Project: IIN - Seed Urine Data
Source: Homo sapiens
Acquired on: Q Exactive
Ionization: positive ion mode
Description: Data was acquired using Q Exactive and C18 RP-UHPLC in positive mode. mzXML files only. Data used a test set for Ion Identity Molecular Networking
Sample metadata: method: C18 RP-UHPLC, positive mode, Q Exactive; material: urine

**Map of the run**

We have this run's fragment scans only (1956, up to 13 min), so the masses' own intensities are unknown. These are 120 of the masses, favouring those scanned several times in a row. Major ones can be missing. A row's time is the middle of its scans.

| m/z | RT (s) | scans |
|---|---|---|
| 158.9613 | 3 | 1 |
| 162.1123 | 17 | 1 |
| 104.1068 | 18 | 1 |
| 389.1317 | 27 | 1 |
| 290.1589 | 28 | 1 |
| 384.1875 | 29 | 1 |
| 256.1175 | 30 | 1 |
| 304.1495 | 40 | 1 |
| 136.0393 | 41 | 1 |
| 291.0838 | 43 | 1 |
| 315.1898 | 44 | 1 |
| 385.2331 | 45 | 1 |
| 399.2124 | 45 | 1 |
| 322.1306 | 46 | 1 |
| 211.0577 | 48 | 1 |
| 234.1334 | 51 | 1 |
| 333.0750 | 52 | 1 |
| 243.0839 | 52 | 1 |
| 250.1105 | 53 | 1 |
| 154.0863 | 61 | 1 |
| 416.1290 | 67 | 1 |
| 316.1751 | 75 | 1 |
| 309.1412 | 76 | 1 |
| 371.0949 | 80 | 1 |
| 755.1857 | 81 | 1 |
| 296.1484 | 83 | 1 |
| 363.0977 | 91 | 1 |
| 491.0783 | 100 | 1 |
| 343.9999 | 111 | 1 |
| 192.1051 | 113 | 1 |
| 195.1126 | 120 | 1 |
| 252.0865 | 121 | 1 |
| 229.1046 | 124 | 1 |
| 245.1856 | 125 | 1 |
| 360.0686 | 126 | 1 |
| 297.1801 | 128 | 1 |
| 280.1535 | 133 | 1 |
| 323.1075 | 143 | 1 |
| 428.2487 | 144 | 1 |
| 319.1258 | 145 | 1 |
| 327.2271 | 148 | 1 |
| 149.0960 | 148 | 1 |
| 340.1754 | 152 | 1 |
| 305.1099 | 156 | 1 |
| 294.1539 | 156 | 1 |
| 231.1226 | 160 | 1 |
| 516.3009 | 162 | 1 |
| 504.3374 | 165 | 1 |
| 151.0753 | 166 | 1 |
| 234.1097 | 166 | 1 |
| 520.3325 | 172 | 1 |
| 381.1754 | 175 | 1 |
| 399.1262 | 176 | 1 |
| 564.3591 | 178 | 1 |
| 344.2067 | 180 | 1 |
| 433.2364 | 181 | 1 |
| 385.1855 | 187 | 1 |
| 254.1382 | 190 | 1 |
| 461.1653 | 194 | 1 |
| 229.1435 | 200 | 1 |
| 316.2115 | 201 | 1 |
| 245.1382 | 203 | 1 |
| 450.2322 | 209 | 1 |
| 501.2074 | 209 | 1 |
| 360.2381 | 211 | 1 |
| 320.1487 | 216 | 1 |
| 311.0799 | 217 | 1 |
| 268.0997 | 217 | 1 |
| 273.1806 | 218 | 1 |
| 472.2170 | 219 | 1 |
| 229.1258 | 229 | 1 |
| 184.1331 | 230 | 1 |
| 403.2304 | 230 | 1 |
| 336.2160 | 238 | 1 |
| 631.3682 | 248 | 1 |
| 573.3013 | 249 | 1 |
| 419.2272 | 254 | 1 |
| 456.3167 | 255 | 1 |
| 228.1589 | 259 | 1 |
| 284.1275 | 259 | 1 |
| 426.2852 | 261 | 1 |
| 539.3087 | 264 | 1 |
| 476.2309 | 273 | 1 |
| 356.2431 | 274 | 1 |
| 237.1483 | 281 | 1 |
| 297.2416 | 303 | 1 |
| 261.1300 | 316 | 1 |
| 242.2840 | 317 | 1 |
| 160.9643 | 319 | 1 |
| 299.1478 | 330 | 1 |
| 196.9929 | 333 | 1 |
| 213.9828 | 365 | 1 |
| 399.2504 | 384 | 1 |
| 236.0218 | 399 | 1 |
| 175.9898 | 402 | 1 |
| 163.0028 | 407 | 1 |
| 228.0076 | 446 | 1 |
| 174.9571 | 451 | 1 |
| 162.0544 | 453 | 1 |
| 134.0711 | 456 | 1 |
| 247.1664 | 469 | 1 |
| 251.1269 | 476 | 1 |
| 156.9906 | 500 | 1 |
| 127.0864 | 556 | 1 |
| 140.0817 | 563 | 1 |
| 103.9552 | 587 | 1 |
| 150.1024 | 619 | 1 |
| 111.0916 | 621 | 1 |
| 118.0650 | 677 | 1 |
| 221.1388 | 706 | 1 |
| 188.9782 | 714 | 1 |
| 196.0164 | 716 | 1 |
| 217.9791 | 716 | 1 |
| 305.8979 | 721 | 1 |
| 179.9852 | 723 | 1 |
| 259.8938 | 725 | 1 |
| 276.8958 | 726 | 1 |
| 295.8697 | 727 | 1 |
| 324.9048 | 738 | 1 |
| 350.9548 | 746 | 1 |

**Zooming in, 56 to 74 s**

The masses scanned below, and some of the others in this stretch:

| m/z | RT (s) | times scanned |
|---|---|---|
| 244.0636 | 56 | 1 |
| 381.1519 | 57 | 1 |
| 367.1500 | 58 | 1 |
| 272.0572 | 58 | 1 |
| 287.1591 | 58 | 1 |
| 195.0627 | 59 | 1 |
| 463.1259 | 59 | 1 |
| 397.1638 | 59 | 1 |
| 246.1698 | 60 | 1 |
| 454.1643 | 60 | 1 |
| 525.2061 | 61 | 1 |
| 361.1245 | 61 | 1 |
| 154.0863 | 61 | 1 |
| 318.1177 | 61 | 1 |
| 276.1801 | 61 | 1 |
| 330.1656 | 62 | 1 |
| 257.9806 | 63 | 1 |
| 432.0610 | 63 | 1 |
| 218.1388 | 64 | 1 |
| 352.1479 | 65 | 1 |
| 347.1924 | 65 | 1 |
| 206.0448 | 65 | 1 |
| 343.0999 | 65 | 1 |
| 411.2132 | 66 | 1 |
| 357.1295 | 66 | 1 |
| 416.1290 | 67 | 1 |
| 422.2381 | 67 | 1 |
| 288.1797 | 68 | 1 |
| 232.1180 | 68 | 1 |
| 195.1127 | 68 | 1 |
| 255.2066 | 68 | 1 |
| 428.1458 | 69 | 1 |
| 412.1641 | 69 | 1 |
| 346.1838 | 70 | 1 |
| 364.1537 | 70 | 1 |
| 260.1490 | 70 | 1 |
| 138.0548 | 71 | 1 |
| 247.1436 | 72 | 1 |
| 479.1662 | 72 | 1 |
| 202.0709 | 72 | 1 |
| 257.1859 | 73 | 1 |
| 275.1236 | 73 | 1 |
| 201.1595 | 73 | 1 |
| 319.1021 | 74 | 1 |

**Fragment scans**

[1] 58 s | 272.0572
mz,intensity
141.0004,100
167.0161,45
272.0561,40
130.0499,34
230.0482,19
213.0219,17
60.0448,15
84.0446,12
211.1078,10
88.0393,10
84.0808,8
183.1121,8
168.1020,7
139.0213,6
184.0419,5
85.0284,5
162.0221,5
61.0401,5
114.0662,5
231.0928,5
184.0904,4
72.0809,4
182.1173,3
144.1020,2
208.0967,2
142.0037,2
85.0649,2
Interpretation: Best ion formula, uncertain: C9H15NNaO5S+. This scan alone may not settle the call. Confidence 0.52.
Peak formulas, by exact mass:
272.0561 precursor
230.0482 C9H12NO4S+
213.0219 C9H9O4S+
184.0419 C8H10NO2S+
168.1020 C9H14NO2+
167.0161 C8H7O2S+
162.0221 C5H8NO3S+
141.0004 C6H5O2S+
139.0213 C7H7OS+
130.0499 C5H8NO3+
88.0393 C3H6NO2+
85.0284 C4H5O2+
84.0808 C5H10N+
84.0446 C4H6NO+
60.0448 C2H6NO+

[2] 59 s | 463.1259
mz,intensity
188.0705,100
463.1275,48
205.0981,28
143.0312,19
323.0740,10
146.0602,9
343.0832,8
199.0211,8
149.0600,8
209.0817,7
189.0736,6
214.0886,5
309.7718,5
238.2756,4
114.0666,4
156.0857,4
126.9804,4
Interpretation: Tentatively Cc1cc(C)nc(NS(=O)(=O)c2ccc(NC3OC(CO)C(O)C(O)C3O)cc2)n1 (C18H24N4O7S, [M+Na]+). This ion alone may not settle the call. Confidence 0.59.
Peak formulas, by exact mass:
463.1275 precursor
188.0705 C11H10NO2+
149.0600 C9H9O2+
146.0602 C9H8NO+
143.0312 C4H8NaO4+
114.0666 C4H8N3O+

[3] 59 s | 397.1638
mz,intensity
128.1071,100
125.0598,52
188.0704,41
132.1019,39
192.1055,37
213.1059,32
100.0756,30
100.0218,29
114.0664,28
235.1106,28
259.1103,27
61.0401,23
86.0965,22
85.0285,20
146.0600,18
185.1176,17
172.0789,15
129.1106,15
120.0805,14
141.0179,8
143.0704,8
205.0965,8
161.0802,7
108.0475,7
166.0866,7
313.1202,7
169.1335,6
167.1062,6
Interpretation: Precursor loses C6H10O5 to 235.1106. Fragments with one fitting formula: 169.1335 C9H17N2O+, 166.0866 C9H12NO2+, 143.0704 C7H11O3+, 132.1019 C6H14NO2+, 128.1071 C7H14NO+, 125.0598 C7H9O2+, 120.0805 C8H10N+, 114.0664 C4H8N3O+, 100.0756 C5H10NO+, 86.0965 C5H12N+, 85.0285 C4H5O2+. Often a marker: 86.0965 (leucine or isoleucine immonium); isomers are possible. Formula candidates: C15H29N2O8S+ 0.16. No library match.

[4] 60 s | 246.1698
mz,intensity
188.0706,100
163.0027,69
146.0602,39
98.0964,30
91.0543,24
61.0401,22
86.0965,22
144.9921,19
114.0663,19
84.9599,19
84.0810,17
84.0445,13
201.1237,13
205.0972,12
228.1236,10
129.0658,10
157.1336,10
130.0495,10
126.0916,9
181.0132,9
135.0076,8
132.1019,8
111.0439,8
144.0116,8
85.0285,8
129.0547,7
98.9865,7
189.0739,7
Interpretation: Best ion formula, uncertain: C12H24NO4+. Some main peaks are unassigned, so the spectrum may be mixed.

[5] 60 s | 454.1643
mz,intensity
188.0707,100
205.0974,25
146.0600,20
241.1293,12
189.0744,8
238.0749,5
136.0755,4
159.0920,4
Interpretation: Formula candidates: C20H28N3O7S+ 0.34. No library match.

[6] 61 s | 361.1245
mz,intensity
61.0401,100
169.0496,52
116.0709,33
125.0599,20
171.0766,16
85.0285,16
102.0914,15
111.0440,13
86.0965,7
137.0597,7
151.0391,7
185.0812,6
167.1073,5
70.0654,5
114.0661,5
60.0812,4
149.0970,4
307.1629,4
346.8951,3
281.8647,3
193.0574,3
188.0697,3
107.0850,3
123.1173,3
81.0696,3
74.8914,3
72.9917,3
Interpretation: Fragments with one fitting formula: 171.0766 C7H11N2O3+, 169.0496 C8H9O4+, 167.1073 C10H15O2+, 125.0599 C7H9O2+, 116.0709 C5H10NO2+, 111.0440 C6H7O2+, 102.0914 C5H12NO+, 86.0965 C5H12N+, 85.0285 C4H5O2+, 70.0654 C4H8N+. Often a marker: 85.0285 (the acylcarnitine marker); isomers are possible. Formula candidates: C14H21N2O9+ 0.48; C15H25N2O4S2+ 0.21. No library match.

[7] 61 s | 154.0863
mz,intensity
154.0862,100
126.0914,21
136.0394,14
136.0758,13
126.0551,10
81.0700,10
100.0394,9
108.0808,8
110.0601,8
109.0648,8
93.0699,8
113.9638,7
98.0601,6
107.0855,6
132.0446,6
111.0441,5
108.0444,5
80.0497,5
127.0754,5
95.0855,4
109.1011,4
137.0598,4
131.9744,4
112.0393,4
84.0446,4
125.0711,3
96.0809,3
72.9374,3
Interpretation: Best ion formula, uncertain: C8H12NO2+. Confidence 0.87.
Peak formulas, by exact mass:
154.0862 precursor
137.0598 C8H9O2+
136.0758 C8H10NO+
127.0754 C7H11O2+
126.0914 C7H12NO+
126.0551 C6H8NO2+
112.0393 C5H6NO2+
111.0441 C6H7O2+
110.0601 C6H8NO+
109.0648 C7H9O+
108.0808 C7H10N+
108.0444 C6H6NO+
100.0394 C4H6NO2+
98.0601 C5H8NO+
96.0809 C6H10N+
95.0855 C7H11+
93.0699 C7H9+
84.0446 C4H6NO+
81.0700 C6H9+
80.0497 C5H6N+

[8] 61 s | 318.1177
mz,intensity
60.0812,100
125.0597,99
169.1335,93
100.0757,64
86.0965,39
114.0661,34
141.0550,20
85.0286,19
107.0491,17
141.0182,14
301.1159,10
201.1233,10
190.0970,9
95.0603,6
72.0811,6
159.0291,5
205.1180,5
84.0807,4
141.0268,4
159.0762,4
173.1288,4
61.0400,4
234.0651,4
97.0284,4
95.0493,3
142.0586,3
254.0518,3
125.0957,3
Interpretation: Best ion formula, uncertain: C13H20NO8+. This scan alone may not settle the call. Confidence 0.90.
Peak formulas, by exact mass:
159.0291 C6H7O5+
141.0550 C7H9O3+
141.0182 C6H5O4+
125.0597 C7H9O2+
107.0491 C7H7O+
85.0286 C4H5O2+

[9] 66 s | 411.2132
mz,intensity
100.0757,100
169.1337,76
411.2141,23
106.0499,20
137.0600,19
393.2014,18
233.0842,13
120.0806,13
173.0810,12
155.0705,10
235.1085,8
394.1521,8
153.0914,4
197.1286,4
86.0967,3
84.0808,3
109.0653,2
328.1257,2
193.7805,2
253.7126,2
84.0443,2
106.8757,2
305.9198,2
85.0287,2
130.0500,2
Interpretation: Fragments with one fitting formula: 173.0810 C8H13O4+, 169.1337 C9H17N2O+, 155.0705 C8H11O3+, 137.0600 C8H9O2+, 120.0806 C8H10N+, 106.0499 C3H8NO3+, 100.0757 C5H10NO+. Formula candidates: C20H31N2O7+ 0.45; C21H27N6O3+ 0.16. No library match.

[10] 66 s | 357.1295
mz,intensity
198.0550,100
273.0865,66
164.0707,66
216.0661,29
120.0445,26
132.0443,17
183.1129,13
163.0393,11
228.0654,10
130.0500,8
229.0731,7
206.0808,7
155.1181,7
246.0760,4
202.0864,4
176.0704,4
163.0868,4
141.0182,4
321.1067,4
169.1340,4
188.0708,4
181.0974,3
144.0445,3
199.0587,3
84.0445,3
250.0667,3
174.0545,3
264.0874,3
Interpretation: Probably not a sample metabolite as such: calcium adduct ion, CaC11H27NO9+. Confidence 0.52.

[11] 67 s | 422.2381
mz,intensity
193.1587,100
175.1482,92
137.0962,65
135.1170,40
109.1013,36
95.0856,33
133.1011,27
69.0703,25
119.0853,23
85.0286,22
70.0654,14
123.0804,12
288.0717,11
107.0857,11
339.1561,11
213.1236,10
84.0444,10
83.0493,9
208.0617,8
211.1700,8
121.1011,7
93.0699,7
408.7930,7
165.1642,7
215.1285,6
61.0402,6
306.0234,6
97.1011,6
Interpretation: Ion C19H36NO9+, likely [M+NH4]+ of C19H32O9; structure open. Confidence 0.82.
Peak formulas, by exact mass:
215.1285 C11H19O4+
211.1700 C13H23O2+
193.1587 C13H21O+
175.1482 C13H19+
165.1642 C12H21+
137.0962 C9H13O+
135.1170 C10H15+
133.1011 C10H13+
123.0804 C8H11O+
121.1011 C9H13+
119.0853 C9H11+
109.1013 C8H13+
107.0857 C8H11+
97.1011 C7H13+
95.0856 C7H11+
93.0699 C7H9+
85.0286 C4H5O2+
83.0493 C5H7O+
69.0703 C5H9+

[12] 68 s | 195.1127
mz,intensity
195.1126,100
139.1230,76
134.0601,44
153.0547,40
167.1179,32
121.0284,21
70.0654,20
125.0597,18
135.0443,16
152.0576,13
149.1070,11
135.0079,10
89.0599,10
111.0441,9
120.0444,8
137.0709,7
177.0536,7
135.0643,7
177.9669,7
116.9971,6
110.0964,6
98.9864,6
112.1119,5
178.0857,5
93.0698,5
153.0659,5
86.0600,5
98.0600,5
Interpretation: Ion C10H15N2O2+, likely [M+H]+ of C10H14N2O2; structure open. Confidence 0.74.
Peak formulas, by exact mass:
195.1126 precursor
178.0857 C10H12NO2+
167.1179 C9H15N2O+
153.0659 C7H9N2O2+
152.0576 C7H8N2O2+•
149.1070 C9H13N2+
139.1230 C8H15N2+
137.0709 C7H9N2O+
135.0443 C8H7O2+
134.0601 C8H8NO+
125.0597 C7H9O2+
121.0284 C7H5O2+
120.0444 C7H6NO+
112.1119 C7H14N+
111.0441 C6H7O2+
110.0964 C7H12N+
98.0600 C5H8NO+
93.0698 C7H9+
86.0600 C4H8NO+
70.0654 C4H8N+

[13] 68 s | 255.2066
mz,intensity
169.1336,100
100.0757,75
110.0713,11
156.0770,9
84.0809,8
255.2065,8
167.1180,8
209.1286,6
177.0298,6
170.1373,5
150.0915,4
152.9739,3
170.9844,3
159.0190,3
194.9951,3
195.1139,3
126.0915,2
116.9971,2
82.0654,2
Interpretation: Best ion formula, uncertain: C14H27N2O2+. Confidence 0.77.
Peak formulas, by exact mass:
255.2065 precursor
169.1336 C9H17N2O+
167.1180 C9H15N2O+
100.0757 C5H10NO+
84.0809 C5H10N+

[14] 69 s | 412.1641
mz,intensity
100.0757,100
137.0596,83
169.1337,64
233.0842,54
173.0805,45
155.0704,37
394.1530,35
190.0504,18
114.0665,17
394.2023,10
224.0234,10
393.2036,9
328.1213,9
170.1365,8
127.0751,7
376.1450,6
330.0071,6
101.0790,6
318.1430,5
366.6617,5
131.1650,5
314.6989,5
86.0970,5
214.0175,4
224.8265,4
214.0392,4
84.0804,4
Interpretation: Precursor loses H2O to 394.1530. Fragments with one fitting formula: 169.1337 C9H17N2O+, 155.0704 C8H11O3+, 127.0751 C7H11O2+, 114.0665 C4H8N3O+, 100.0757 C5H10NO+. Formula candidates: C17H26N5O5S+ 0.09. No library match.

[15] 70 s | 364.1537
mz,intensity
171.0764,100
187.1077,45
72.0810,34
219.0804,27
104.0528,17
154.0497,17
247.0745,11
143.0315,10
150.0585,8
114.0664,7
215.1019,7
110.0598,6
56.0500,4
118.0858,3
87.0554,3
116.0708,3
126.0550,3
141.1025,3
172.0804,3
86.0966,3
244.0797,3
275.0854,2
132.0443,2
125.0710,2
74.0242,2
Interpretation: [M+H]+ of C14H25N3O6S; a weak lead is Asp-Met-Val, CSCCC(NC(=O)C(N)CC(=O)O)C(=O)NC(C(=O)O)C(C)C or something close to it. Confidence 0.50. Likely class: Carboxylic acids and derivatives.
Structure candidates for C14H25N3O6S [M+H]+, most likely first:
Asp-Met-Val, CSCCC(NC(=O)C(N)CC(=O)O)C(=O)NC(C(=O)O)C(C)C (15%)
other (85%)
Peak formulas, by exact mass:
247.0745 C9H15N2O4S+
219.0804 C8H15N2O3S+
215.1019 C9H15N2O4+
187.1077 C8H15N2O3+
171.0764 C7H11N2O3+
154.0497 C7H8NO3+
150.0585 C5H12NO2S+
114.0664 C4H8N3O+
110.0598 C6H8NO+
104.0528 C4H10NS+
72.0810 C4H10N+
56.0500 C3H6N+

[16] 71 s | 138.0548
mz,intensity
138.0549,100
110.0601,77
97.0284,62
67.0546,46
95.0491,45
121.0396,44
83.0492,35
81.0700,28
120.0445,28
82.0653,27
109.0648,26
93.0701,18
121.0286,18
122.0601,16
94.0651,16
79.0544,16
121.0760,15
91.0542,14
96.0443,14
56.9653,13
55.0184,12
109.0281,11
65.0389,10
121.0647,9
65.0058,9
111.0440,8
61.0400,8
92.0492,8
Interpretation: Composition C7H8NO2+; not identified further. Confidence 0.98.
Peak formulas, by exact mass:
138.0549 precursor
121.0286 C7H5O2+
120.0445 C7H6NO+
111.0440 C6H7O2+
110.0601 C6H8NO+
109.0281 C6H5O2+
97.0284 C5H5O2+
96.0443 C5H6NO+
95.0491 C6H7O+
94.0651 C6H8N+
92.0492 C6H6N+
83.0492 C5H7O+
82.0653 C5H8N+
79.0544 C6H7+
67.0546 C5H7+
65.0389 C5H5+
55.0184 C3H3O+

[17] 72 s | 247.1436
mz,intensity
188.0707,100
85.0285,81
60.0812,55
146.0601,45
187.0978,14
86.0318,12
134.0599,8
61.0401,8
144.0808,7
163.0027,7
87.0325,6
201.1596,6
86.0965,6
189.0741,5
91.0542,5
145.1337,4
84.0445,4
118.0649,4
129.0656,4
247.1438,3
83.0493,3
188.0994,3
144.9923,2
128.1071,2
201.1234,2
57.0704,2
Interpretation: C14H18N2O2, [M+H]+: Hypaphorine or an isomer (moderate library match). C[N+](C)(C)C(Cc1c[nH]c2ccccc12)C(=O)[O-].
Peak formulas, by exact mass:
247.1438 precursor
188.0707 C11H10NO2+
146.0601 C9H8NO+
144.0808 C10H10N+
118.0649 C8H8N+
60.0812 C3H10N+

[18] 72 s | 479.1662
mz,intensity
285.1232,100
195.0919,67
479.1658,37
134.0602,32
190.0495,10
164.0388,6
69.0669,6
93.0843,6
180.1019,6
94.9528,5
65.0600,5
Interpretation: Best ion formula, uncertain: C22H27N2O10+. Confidence 0.66.
Structure candidates for C22H26N2O10 [M+H]+, most likely first:
O=C(O)C1OC(OC(CC(O)C(O)CO)c2nccc3c2[nH]c2ccccc23)C(O)C(O)C1O (in silico) (9%)
O=C(O)C1OC(OC(CC(O)c2nccc3c2[nH]c2ccccc23)C(O)CO)C(O)C(O)C1O (in silico) (4%)
other (87%)
Peak formulas, by exact mass:
479.1658 precursor
285.1232 C16H17N2O3+
195.0919 C13H11N2+
190.0495 C10H8NO3+
180.1019 C10H14NO2+
134.0602 C8H8NO+

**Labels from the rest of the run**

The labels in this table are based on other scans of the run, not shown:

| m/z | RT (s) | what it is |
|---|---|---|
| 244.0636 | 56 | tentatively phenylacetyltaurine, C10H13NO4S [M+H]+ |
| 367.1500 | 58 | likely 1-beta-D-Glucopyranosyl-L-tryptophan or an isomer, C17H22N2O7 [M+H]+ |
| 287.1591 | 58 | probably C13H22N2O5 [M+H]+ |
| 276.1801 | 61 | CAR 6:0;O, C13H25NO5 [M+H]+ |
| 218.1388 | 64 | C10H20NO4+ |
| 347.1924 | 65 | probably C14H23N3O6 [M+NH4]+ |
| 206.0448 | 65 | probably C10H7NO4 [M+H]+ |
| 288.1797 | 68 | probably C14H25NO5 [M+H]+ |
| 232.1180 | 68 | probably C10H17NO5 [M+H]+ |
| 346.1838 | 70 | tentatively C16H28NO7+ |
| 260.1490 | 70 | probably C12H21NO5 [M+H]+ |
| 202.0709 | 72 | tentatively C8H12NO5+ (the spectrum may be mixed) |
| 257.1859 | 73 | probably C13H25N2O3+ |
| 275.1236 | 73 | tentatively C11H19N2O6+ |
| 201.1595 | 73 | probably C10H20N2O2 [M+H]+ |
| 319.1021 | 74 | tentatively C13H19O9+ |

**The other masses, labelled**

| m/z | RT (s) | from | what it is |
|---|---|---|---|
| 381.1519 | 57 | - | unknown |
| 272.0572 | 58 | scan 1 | tentatively C9H15NNaO5S+ |
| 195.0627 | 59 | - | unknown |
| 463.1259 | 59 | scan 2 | tentatively Cc1cc(C)nc(NS(=O)(=O)c2ccc(NC3OC(CO)C(O)C(O)C3O)cc2)n1, C18H24N4O7S [M+Na]+ |
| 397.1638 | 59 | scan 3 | unknown |
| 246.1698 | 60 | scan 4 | tentatively C12H24NO4+ (the spectrum may be mixed) |
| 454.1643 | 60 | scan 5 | unknown |
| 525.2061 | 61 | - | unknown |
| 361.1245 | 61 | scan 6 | unknown |
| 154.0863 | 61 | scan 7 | tentatively C8H12NO2+ |
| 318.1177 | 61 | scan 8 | tentatively C13H20NO8+ |
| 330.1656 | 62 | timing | probably [M+H]+ of the molecule that gives 347.1924 (C14H23N3O6) |
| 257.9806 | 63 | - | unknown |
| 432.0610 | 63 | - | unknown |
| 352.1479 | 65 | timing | probably [M+Na]+ of the molecule that gives 347.1924 (C14H23N3O6) |
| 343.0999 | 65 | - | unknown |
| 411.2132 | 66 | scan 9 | unknown |
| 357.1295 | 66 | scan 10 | probably a calcium adduct ion |
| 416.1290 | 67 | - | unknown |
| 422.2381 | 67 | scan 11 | probably C19H32O9 [M+NH4]+ |
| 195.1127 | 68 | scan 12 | probably C10H14N2O2 [M+H]+ |
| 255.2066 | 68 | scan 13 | tentatively C14H27N2O2+ |
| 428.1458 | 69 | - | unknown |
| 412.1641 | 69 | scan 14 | unknown |
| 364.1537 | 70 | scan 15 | tentatively Asp-Met-Val or an isomer, C14H25N3O6S [M+H]+ |
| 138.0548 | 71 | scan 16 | C7H8NO2+ |
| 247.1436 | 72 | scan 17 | tentatively Hypaphorine or an isomer, C14H18N2O2 [M+H]+ |
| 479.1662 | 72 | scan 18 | tentatively C22H27N2O10+ |

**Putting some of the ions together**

- At 65 s, 3 masses probably come from one molecule, C14H23N3O6: 347.1924 [M+NH4]+, 330.1656 [M+H]+ and 352.1479 [M+Na]+.